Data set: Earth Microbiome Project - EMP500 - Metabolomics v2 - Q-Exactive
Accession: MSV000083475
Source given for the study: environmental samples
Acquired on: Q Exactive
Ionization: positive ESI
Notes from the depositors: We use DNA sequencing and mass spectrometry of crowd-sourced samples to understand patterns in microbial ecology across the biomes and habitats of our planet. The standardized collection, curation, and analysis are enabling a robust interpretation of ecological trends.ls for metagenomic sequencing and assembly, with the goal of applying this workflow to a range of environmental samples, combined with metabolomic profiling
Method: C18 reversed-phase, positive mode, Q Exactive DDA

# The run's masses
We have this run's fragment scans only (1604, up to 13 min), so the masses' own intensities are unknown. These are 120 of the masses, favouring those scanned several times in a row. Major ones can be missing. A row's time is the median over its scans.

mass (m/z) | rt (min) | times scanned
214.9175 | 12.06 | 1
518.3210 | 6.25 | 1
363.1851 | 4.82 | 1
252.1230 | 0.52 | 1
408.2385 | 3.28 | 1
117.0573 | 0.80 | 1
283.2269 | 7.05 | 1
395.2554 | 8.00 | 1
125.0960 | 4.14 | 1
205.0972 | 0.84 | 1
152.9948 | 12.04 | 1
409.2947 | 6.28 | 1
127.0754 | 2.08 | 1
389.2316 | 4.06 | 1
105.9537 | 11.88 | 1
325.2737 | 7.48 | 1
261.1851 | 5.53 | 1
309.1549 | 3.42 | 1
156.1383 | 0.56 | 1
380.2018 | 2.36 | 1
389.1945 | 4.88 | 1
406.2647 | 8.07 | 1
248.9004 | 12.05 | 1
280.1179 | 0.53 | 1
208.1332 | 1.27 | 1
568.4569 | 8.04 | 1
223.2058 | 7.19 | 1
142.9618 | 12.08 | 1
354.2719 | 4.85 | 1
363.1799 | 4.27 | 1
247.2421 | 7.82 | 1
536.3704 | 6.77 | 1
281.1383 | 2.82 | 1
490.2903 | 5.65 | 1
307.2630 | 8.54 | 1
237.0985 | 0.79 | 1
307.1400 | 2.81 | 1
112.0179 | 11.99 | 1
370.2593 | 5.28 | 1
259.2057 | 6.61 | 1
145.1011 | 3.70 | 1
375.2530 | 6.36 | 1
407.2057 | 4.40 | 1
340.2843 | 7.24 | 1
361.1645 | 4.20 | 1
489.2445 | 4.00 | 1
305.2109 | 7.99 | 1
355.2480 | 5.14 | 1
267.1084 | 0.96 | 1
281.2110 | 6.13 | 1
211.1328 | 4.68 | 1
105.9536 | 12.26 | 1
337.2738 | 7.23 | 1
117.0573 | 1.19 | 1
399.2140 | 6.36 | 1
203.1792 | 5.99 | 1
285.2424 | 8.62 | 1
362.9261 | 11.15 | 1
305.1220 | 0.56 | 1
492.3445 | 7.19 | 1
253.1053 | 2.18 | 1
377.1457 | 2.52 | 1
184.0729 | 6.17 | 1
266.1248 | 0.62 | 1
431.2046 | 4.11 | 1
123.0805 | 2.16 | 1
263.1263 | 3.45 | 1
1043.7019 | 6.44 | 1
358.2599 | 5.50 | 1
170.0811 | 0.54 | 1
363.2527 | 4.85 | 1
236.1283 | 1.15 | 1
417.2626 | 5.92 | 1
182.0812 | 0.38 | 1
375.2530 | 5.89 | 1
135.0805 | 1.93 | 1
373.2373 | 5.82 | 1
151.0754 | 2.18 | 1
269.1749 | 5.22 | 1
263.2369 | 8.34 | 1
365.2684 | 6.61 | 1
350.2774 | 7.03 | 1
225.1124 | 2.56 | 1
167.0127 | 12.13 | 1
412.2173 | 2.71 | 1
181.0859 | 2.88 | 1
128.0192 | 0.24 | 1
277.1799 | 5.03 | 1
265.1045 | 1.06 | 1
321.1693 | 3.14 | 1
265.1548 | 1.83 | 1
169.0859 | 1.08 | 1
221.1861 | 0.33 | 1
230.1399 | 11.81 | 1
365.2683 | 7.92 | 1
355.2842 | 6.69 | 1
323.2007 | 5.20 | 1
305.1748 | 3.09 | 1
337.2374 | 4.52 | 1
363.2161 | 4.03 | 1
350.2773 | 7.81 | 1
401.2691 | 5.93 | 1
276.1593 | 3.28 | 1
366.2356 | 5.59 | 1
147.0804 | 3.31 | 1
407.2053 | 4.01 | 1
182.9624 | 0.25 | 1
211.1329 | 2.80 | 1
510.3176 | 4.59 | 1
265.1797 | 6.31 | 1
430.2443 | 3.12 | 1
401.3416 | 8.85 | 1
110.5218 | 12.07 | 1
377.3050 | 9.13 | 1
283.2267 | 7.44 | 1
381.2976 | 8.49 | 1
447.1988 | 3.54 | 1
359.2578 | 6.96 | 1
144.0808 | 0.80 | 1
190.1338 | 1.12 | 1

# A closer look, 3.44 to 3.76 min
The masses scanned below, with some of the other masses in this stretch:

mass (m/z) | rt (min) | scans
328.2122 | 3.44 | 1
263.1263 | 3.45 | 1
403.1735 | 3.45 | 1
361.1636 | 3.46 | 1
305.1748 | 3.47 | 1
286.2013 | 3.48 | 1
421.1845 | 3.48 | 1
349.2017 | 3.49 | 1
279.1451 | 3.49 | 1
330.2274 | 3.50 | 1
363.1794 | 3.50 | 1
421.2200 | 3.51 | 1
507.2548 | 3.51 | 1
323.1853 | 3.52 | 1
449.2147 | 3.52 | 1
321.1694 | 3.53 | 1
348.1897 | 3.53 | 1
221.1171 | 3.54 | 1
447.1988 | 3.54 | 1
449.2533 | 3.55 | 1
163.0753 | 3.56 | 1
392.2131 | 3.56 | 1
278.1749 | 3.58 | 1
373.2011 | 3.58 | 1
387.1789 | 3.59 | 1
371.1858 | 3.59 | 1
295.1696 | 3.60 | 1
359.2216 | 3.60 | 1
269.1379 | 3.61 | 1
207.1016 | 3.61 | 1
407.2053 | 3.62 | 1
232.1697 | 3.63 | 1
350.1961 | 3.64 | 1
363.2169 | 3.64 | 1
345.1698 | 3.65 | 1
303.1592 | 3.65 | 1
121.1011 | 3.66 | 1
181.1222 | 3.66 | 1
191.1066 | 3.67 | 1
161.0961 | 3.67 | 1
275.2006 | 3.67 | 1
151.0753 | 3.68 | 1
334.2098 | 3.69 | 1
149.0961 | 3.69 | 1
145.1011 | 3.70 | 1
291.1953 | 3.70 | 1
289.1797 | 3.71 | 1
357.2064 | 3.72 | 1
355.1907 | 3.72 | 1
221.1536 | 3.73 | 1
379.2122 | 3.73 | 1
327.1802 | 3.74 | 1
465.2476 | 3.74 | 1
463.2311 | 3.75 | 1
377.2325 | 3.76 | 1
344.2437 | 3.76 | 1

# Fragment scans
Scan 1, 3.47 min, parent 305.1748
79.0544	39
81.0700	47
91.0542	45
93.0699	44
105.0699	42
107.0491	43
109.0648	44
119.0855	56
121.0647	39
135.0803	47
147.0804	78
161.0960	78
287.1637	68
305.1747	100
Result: Level 3: related to the [M+H-H2O]+ ion of 12,15-dihydroxy-7-methyl-8-oxabicyclo[11.3.0]hexadeca-2,10-dien-9-one, CC1CCCC=CC2CC(O)CC2C(O)C=CC(=O)O1, with +C2H2O (+42.0106 Da). That gives C18H25O4+. The formula is firmer than the structure.
Fragment ions: 305.1747: C18H25O4+ (precursor); 287.1637: C18H23O3+ (H2O lost); 161.0960: C11H13O+; 147.0804: C10H11O+; 121.0647: C8H9O+; 119.0855: C9H11+; 109.0648: C7H9O+; 107.0491: C7H7O+; 105.0699: C8H9+; 93.0699: C7H9+; 91.0542: C7H7+; 81.0700: C6H9+; 79.0544: C6H7+

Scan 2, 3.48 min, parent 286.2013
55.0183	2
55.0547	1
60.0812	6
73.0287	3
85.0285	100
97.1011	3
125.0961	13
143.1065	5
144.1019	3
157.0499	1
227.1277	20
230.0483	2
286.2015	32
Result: Composition C15H28NO4+; not identified further. (p = 1.00). Class: Fatty Acyls.
Fragment ions: 286.2015: C15H28NO4+ (precursor); 227.1277: C12H19O4+ (C3H9N lost); 143.1065: C8H15O2+; 125.0961: C8H13O+; 85.0285: C4H5O2+; 60.0812: C3H10N+

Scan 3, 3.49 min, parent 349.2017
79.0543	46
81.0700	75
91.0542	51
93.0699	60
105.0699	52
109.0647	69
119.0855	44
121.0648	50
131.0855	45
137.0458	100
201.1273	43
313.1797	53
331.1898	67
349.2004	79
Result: C20H29O5+; most likely C20H28O5 as [M+H]+. No structure assigned. (p = 0.77).
Fragment ions: 349.2004: C20H29O5+ (precursor); 331.1898: C20H27O4+ (H2O lost); 313.1797: C20H25O3+ (2 H2O lost); 201.1273: C14H17O+; 121.0648: C8H9O+; 119.0855: C9H11+; 109.0647: C7H9O+; 105.0699: C8H9+; 93.0699: C7H9+; 91.0542: C7H7+; 81.0700: C6H9+; 79.0543: C6H7+

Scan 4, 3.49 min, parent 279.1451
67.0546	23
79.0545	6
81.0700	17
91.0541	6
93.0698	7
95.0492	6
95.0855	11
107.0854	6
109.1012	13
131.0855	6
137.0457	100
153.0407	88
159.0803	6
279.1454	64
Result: Ranked ion formulas (unconfirmed): C13H19N4O3+, score 0.69. Top candidate: [M+H]+ of C13H18N4O3. Under C13H19N4O3+: assigned ions: 159.0803 C11H11O+, 153.0407 C5H5N4O2+, 137.0457 C5H5N4O+, 109.1012 C8H13+, 107.0854 C8H11+, 95.0855 C7H11+, 95.0492 C6H7O+, 93.0698 C7H9+, 91.0541 C7H7+, 81.0700 C6H9+, 79.0545 C6H7+, 67.0546 C5H7+. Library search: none.

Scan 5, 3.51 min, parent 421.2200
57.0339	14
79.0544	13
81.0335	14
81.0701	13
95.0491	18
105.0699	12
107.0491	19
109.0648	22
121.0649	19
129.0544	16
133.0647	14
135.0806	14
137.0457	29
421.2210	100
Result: Tentative composition C21H34NaO7+. A better scan would help confirm this. (p = 0.86).
Fragment ions: 421.2210: C21H34NaO7+ (precursor); 133.0647: C9H9O+; 129.0544: C6H9O3+; 121.0649: C8H9O+; 109.0648: C7H9O+; 107.0491: C7H7O+; 105.0699: C8H9+; 95.0491: C6H7O+; 81.0701: C6H9+; 81.0335: C5H5O+; 79.0544: C6H7+; 57.0339: C3H5O+

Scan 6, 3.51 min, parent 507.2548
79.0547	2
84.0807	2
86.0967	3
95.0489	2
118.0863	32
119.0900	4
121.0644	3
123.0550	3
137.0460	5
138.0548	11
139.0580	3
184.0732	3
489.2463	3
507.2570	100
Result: Small ions: 138.0548 C7H8NO2+, 137.0460 C5H5N4O+, 123.0550 C6H7N2O+, 121.0644 C8H9O+, 118.0863 C5H12NO2+, 95.0489 C6H7O+, 86.0967 C5H12N+, 84.0807 C5H10N+, 79.0547 C6H7+. No confident formula. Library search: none.

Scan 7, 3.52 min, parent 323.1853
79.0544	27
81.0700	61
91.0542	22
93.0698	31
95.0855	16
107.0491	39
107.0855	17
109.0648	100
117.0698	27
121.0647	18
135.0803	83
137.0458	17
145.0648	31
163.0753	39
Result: Composition C18H27O5+; not identified further. (p = 1.00).
Fragment ions: 163.0753: C10H11O2+; 145.0648: C10H9O+; 121.0647: C8H9O+; 117.0698: C9H9+; 109.0648: C7H9O+; 107.0855: C8H11+; 107.0491: C7H7O+; 95.0855: C7H11+; 93.0698: C7H9+; 91.0542: C7H7+; 81.0700: C6H9+; 79.0544: C6H7+

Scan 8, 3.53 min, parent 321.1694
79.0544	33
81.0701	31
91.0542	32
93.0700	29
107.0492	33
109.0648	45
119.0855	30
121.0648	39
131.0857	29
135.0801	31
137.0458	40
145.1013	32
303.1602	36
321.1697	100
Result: Composition C18H25O5+; not identified further. (p = 0.96).
Fragment ions: 321.1697: C18H25O5+ (precursor); 121.0648: C8H9O+; 119.0855: C9H11+; 109.0648: C7H9O+; 107.0492: C7H7O+; 93.0700: C7H9+; 91.0542: C7H7+; 81.0701: C6H9+; 79.0544: C6H7+

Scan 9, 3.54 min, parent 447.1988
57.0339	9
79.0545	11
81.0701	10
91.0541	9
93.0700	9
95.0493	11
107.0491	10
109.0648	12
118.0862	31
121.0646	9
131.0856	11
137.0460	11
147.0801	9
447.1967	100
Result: Small ions: 137.0460 C5H5N4O+, 121.0646 C8H9O+, 118.0862 C5H12NO2+, 109.0648 C7H9O+, 107.0491 C7H7O+, 95.0493 C6H7O+, 93.0700 C7H9+, 91.0541 C7H7+, 81.0701 C6H9+, 79.0545 C6H7+, 57.0339 C3H5O+. Possible markers: 91.0541 (benzyl or tropylium). Ranked ion formulas (unconfirmed): C20H27N6O6+, score 0.37. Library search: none.

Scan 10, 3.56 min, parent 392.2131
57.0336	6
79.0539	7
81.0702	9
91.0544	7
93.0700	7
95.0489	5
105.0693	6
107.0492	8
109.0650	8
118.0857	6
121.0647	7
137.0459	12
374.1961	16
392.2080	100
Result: Small ions: 137.0459 C5H5N4O+, 121.0647 C8H9O+, 109.0650 C7H9O+, 107.0492 C7H7O+, 105.0693 C8H9+, 95.0489 C6H7O+, 93.0700 C7H9+, 91.0544 C7H7+, 81.0702 C6H9+, 79.0539 C6H7+, 57.0336 C3H5O+. Possible markers: 91.0544 (benzyl or tropylium). No confident formula. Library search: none.

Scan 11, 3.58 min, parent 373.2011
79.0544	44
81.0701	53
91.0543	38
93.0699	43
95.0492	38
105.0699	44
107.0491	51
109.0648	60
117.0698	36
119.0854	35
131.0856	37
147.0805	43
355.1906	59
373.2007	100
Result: Composition C22H29O5+; not identified further. (p = 1.00).
Fragment ions: 373.2007: C22H29O5+ (precursor); 355.1906: C22H27O4+ (H2O lost); 147.0805: C10H11O+; 119.0854: C9H11+; 117.0698: C9H9+; 109.0648: C7H9O+; 107.0491: C7H7O+; 105.0699: C8H9+; 95.0492: C6H7O+; 93.0699: C7H9+; 91.0543: C7H7+; 81.0701: C6H9+; 79.0544: C6H7+

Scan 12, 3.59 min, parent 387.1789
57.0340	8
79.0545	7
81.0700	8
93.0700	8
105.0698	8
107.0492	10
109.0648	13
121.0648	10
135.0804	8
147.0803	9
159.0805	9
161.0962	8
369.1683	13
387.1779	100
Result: Tentative composition C20H28NaO6+. (p = 0.72).
Fragment ions: 387.1779: C20H28NaO6+ (precursor); 369.1683: C20H26NaO5+ (H2O lost); 161.0962: C11H13O+; 159.0805: C11H11O+; 147.0803: C10H11O+; 121.0648: C8H9O+; 109.0648: C7H9O+; 107.0492: C7H7O+; 105.0698: C8H9+; 93.0700: C7H9+; 81.0700: C6H9+; 79.0545: C6H7+; 57.0340: C3H5O+

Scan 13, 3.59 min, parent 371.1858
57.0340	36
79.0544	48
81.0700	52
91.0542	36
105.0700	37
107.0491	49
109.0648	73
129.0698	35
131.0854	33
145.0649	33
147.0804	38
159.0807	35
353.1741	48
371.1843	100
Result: Tentative composition C20H28NaO5+. (p = 0.64).
Fragment ions: 371.1843: C20H28NaO5+ (precursor); 159.0807: C11H11O+; 147.0804: C10H11O+; 145.0649: C10H9O+; 129.0698: C10H9+; 109.0648: C7H9O+; 107.0491: C7H7O+; 105.0700: C8H9+; 91.0542: C7H7+; 81.0700: C6H9+; 79.0544: C6H7+; 57.0340: C3H5O+

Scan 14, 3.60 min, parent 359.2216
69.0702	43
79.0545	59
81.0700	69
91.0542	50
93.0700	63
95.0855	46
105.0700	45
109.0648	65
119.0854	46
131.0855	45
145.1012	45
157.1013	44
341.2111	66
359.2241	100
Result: Tentative: Canrenoic acid (C22H30O4, [M+H]+), CC12CCC(=O)C=C1C=CC1C2CCC2(C)C1CCC2(O)CCC(=O)O, or a close isomer. Belongs to Lipids and lipid-like molecules > Steroids and steroid derivatives.
Fragment ions: 359.2241: C22H31O4+ (precursor); 157.1013: C12H13+; 119.0854: C9H11+; 109.0648: C7H9O+; 105.0700: C8H9+; 95.0855: C7H11+; 93.0700: C7H9+; 91.0542: C7H7+; 81.0700: C6H9+; 79.0545: C6H7+

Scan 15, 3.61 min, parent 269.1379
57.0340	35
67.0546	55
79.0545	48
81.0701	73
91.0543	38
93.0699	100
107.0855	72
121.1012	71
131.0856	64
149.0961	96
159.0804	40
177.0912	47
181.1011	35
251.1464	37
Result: Losses from the precursor: C6H10O5 to 107.0855. Small ions: 149.0961 C10H13O+, 107.0855 C8H11+, 93.0699 C7H9+, 91.0543 C7H7+, 81.0701 C6H9+, 79.0545 C6H7+, 67.0546 C5H7+, 57.0340 C3H5O+. Possible markers: 91.0543 (benzyl or tropylium). Ranked ion formulas (unconfirmed): C14H21O5+, score 0.40. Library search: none. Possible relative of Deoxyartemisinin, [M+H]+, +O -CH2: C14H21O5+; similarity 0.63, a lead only.

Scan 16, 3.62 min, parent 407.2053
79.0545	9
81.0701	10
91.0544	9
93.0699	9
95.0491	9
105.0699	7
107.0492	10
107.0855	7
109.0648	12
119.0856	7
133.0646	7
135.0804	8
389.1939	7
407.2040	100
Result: Best formula C22H30O7 as [M+H]+; not identified further.
Fragment ions: 407.2040: C22H31O7+ (precursor); 133.0646: C9H9O+; 119.0856: C9H11+; 109.0648: C7H9O+; 107.0855: C8H11+; 107.0492: C7H7O+; 105.0699: C8H9+; 95.0491: C6H7O+; 93.0699: C7H9+; 91.0544: C7H7+; 81.0701: C6H9+; 79.0545: C6H7+

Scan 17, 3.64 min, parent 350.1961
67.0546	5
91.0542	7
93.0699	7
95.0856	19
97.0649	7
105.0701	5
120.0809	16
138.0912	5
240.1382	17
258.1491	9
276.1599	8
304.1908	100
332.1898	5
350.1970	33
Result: C19H28NO5+; most likely C19H27NO5 as [M+H]+. No structure assigned. (p = 0.70).
Fragment ions: 350.1970: C19H28NO5+ (precursor); 304.1908: C18H26NO3+ (CH2O2 lost); 276.1599: C16H22NO3+ (C3H6O2 lost); 258.1491: C16H20NO2+ (C3H8O3 lost); 240.1382: C16H18NO+; 138.0912: C8H12NO+; 120.0809: C8H10N+; 105.0701: C8H9+; 97.0649: C6H9O+; 95.0856: C7H11+; 93.0699: C7H9+; 91.0542: C7H7+; 67.0546: C5H7+

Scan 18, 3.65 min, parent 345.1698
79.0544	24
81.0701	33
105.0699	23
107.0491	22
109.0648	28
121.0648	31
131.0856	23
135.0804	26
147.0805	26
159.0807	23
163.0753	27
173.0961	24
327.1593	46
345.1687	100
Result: Composition C20H25O5+; not identified further. (p = 1.00).
Fragment ions: 345.1687: C20H25O5+ (precursor); 327.1593: C20H23O4+ (H2O lost); 173.0961: C12H13O+; 163.0753: C10H11O2+; 159.0807: C11H11O+; 147.0805: C10H11O+; 121.0648: C8H9O+; 109.0648: C7H9O+; 107.0491: C7H7O+; 105.0699: C8H9+; 81.0701: C6H9+; 79.0544: C6H7+

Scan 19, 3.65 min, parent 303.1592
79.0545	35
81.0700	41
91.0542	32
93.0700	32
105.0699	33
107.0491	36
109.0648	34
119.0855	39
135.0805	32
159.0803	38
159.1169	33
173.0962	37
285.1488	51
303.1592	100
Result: Composition C18H23O4+; not identified further. (p = 0.99).
Fragment ions: 303.1592: C18H23O4+ (precursor); 285.1488: C18H21O3+ (H2O lost); 173.0962: C12H13O+; 159.1169: C12H15+; 159.0803: C11H11O+; 119.0855: C9H11+; 109.0648: C7H9O+; 107.0491: C7H7O+; 105.0699: C8H9+; 93.0700: C7H9+; 91.0542: C7H7+; 81.0700: C6H9+; 79.0545: C6H7+

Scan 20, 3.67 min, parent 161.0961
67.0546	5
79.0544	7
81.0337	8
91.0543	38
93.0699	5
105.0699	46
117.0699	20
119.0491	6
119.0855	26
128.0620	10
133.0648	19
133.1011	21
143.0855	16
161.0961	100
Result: Composition C11H13O+; not identified further. (p = 1.00).
Fragment ions: 161.0961: C11H13O+ (precursor); 143.0855: C11H11+ (H2O lost); 133.0648: C9H9O+ (C2H4 lost); 128.0620: C10H8+•; 119.0855: C9H11+ (C2H2O lost); 119.0491: C8H7O+ (C3H6 lost); 117.0699: C9H9+ (C2H4O lost); 105.0699: C8H9+ (C3H4O lost); 93.0699: C7H9+ (C4H4O lost); 91.0543: C7H7+ (C4H6O lost); 81.0337: C5H5O+ (C6H8 lost); 79.0544: C6H7+ (C5H6O lost); 67.0546: C5H7+ (C6H6O lost)

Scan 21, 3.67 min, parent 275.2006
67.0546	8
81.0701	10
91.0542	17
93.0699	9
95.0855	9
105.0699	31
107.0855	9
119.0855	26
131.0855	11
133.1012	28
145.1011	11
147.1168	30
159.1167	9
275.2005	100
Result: Composition C18H27O2+; not identified further. (p = 1.00). Class: Fatty Acyls.
Fragment ions: 275.2005: C18H27O2+ (precursor); 159.1167: C12H15+; 147.1168: C11H15+; 119.0855: C9H11+; 107.0855: C8H11+; 105.0699: C8H9+; 95.0855: C7H11+; 93.0699: C7H9+; 91.0542: C7H7+; 81.0701: C6H9+; 67.0546: C5H7+

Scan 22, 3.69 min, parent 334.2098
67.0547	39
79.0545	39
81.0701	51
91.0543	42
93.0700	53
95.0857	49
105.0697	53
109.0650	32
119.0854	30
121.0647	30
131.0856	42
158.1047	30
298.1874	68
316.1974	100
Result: Composition C20H29O4+; not identified further. The selected precursor is its M+1 isotope peak. (p = 0.94)

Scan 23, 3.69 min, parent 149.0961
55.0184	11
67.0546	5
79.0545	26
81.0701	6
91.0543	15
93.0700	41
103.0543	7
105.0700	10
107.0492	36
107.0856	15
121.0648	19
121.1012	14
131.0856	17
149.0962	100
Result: Composition C10H13O+; not identified further. (p = 1.00).
Fragment ions: 149.0962: C10H13O+ (precursor); 121.0648: C8H9O+ (C2H4 lost); 107.0856: C8H11+ (C2H2O lost); 107.0492: C7H7O+ (C3H6 lost); 105.0700: C8H9+ (C2H4O lost); 103.0543: C8H7+ (C2H6O lost); 93.0700: C7H9+ (C3H4O lost); 91.0543: C7H7+ (C3H6O lost); 81.0701: C6H9+ (C4H4O lost); 79.0545: C6H7+ (C4H6O lost); 67.0546: C5H7+ (C5H6O lost); 55.0184: C3H3O+ (C7H10 lost)

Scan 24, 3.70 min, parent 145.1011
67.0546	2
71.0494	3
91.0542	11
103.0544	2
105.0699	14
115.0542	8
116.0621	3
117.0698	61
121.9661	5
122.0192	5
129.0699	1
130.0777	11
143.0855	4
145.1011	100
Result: Composition C11H13+; not identified further. (p = 1.00).
Fragment ions: 130.0777: C10H10+•; 117.0698: C9H9+ (C2H4 lost); 115.0542: C9H7+ (C2H6 lost); 105.0699: C8H9+ (C3H4 lost); 91.0542: C7H7+ (C4H6 lost); 67.0546: C5H7+ (C6H6 lost)

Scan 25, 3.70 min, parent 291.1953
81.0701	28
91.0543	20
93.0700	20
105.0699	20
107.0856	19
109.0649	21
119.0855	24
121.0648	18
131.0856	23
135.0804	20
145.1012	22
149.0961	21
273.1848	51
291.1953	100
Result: Composition C18H27O3+; not identified further. (p = 1.00).
Fragment ions: 291.1953: C18H27O3+ (precursor); 273.1848: C18H25O2+ (H2O lost); 149.0961: C10H13O+; 121.0648: C8H9O+; 119.0855: C9H11+; 109.0649: C7H9O+; 107.0856: C8H11+; 105.0699: C8H9+; 93.0700: C7H9+; 91.0543: C7H7+; 81.0701: C6H9+

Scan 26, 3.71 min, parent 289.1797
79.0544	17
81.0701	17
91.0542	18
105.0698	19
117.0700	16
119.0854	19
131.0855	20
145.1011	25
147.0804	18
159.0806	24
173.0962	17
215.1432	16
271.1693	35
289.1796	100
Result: Composition C18H25O3+; not identified further. (p = 1.00).
Chance of each structure for C18H26O4 [M+H-H2O]+: 27% CCC(O)C=CC1C(=O)C=CC1CC=CCCCCC(=O)O; 16% CCC(O)C=CC1C=CC(=O)C1CC=CCCCCC(=O)O; 15% CCC=CCC1=C(C=CC(O)CCCCC(=O)O)CCC1=O; 6% CCC1C=CC(=O)C1C=CC(O)CC=CCCCCC(=O)O; 3% CCC=CCC1=C(C=CC(O)CCCCC(=O)O)C(=O)CC1; 33% not listed
Fragment ions: 289.1796: C18H25O3+ (precursor); 271.1693: C18H23O2+ (H2O lost); 215.1432: C15H19O+ (C3H6O2 lost); 173.0962: C12H13O+; 159.0806: C11H11O+; 147.0804: C10H11O+; 119.0854: C9H11+; 117.0700: C9H9+; 105.0698: C8H9+; 91.0542: C7H7+; 81.0701: C6H9+; 79.0544: C6H7+

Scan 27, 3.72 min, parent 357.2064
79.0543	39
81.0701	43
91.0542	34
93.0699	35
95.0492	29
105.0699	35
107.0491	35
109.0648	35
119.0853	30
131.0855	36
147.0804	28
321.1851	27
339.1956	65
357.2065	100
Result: Composition C22H29O4+; not identified further. (p = 1.00).
Fragment ions: 357.2065: C22H29O4+ (precursor); 339.1956: C22H27O3+ (H2O lost); 321.1851: C22H25O2+ (2 H2O lost); 147.0804: C10H11O+; 119.0853: C9H11+; 109.0648: C7H9O+; 107.0491: C7H7O+; 105.0699: C8H9+; 95.0492: C6H7O+; 93.0699: C7H9+; 91.0542: C7H7+; 81.0701: C6H9+; 79.0543: C6H7+

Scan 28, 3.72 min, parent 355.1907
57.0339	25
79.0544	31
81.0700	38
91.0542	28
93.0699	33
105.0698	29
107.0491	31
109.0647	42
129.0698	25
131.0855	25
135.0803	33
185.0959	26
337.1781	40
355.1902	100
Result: Composition C22H27O4+; not identified further. (p = 1.00).
Fragment ions: 355.1902: C22H27O4+ (precursor); 185.0959: C13H13O+; 129.0698: C10H9+; 109.0647: C7H9O+; 107.0491: C7H7O+; 105.0698: C8H9+; 93.0699: C7H9+; 91.0542: C7H7+; 81.0700: C6H9+; 79.0544: C6H7+; 57.0339: C3H5O+

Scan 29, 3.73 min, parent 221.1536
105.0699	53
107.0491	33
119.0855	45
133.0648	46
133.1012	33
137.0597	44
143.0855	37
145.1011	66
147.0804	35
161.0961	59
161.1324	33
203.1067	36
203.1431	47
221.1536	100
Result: Composition C14H21O2+; not identified further. (p = 0.99).
Fragment ions: 221.1536: C14H21O2+ (precursor); 203.1431: C14H19O+ (H2O lost); 161.1324: C12H17+ (C2H4O2 lost); 161.0961: C11H13O+ (C3H8O lost); 147.0804: C10H11O+ (C4H10O lost); 143.0855: C11H11+; 137.0597: C8H9O2+ (C6H12 lost); 133.0648: C9H9O+ (C5H12O lost); 119.0855: C9H11+; 107.0491: C7H7O+; 105.0699: C8H9+

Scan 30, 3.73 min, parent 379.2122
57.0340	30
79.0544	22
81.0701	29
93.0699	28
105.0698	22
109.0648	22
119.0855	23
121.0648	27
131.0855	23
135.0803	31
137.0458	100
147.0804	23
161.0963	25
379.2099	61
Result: Tentative composition C21H31O6+. (p = 0.71).
Fragment ions: 379.2099: C21H31O6+ (precursor); 161.0963: C11H13O+; 147.0804: C10H11O+; 121.0648: C8H9O+; 119.0855: C9H11+; 109.0648: C7H9O+; 105.0698: C8H9+; 93.0699: C7H9+; 81.0701: C6H9+; 79.0544: C6H7+; 57.0340: C3H5O+

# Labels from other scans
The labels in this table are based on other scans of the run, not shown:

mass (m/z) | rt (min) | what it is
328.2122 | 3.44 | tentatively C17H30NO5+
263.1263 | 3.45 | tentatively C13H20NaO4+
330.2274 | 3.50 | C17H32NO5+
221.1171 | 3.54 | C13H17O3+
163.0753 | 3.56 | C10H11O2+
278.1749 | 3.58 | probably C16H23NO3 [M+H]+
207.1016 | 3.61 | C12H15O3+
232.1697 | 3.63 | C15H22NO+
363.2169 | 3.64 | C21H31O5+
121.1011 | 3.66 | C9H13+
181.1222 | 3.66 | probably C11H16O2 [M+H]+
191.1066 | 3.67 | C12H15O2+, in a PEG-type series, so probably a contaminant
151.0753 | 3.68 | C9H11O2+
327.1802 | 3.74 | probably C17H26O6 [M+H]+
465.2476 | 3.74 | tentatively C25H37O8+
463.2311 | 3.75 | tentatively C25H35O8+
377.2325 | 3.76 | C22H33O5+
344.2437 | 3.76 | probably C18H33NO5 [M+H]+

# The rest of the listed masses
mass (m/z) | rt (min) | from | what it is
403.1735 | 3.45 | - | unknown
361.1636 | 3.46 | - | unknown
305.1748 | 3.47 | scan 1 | C18H25O4+
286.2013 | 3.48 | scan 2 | C15H28NO4+
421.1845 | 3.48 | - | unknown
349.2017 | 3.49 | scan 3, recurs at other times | probably C20H28O5 [M+H]+ (perhaps background, or a peak's tail)
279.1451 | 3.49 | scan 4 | unknown
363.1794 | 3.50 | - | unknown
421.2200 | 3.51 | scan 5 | tentatively C21H34NaO7+
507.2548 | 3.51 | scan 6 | unknown
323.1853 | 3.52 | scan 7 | C18H27O5+, in a PEG-type series, so probably a contaminant
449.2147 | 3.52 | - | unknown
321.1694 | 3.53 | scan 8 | C18H25O5+
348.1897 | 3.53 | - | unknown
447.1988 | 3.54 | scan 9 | unknown
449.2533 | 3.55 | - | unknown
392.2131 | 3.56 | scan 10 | unknown
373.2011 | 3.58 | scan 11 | C22H29O5+
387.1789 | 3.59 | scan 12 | tentatively C20H28NaO6+
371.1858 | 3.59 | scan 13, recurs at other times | tentatively C20H28NaO5+ (perhaps background, or a peak's tail)
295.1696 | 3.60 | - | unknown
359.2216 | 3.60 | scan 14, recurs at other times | tentatively Canrenoic acid or an isomer, C22H30O4 [M+H]+ (perhaps background, or a peak's tail)
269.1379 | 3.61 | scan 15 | unknown
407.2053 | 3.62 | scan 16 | probably C22H30O7 [M+H]+
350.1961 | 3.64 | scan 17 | probably C19H27NO5 [M+H]+
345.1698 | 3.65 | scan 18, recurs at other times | C20H25O5+ (perhaps background, or a peak's tail)
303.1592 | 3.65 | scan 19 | C18H23O4+
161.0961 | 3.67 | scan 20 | C11H13O+
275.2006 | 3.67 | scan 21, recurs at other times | C18H27O2+ (perhaps background, or a peak's tail)
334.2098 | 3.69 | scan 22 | perhaps an isotope peak of C20H29O4+
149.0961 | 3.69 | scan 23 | C10H13O+
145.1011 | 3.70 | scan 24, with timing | probably [M+H-2H2O]+ of the molecule that gives 181.1222 (C11H16O2)
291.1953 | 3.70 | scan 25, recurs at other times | C18H27O3+ (perhaps background, or a peak's tail)
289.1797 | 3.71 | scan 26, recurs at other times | C18H25O3+ (perhaps background, or a peak's tail)
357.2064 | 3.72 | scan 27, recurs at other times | C22H29O4+ (perhaps background, or a peak's tail)
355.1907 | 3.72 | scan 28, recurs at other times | C22H27O4+ (perhaps background, or a peak's tail)
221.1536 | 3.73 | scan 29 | C14H21O2+
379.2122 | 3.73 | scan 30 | tentatively C21H31O6+

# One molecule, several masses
- At 3.66 min, 2 masses probably come from one molecule, C11H16O2: 181.1222 [M+H]+ and 145.1011 [M+H-2H2O]+.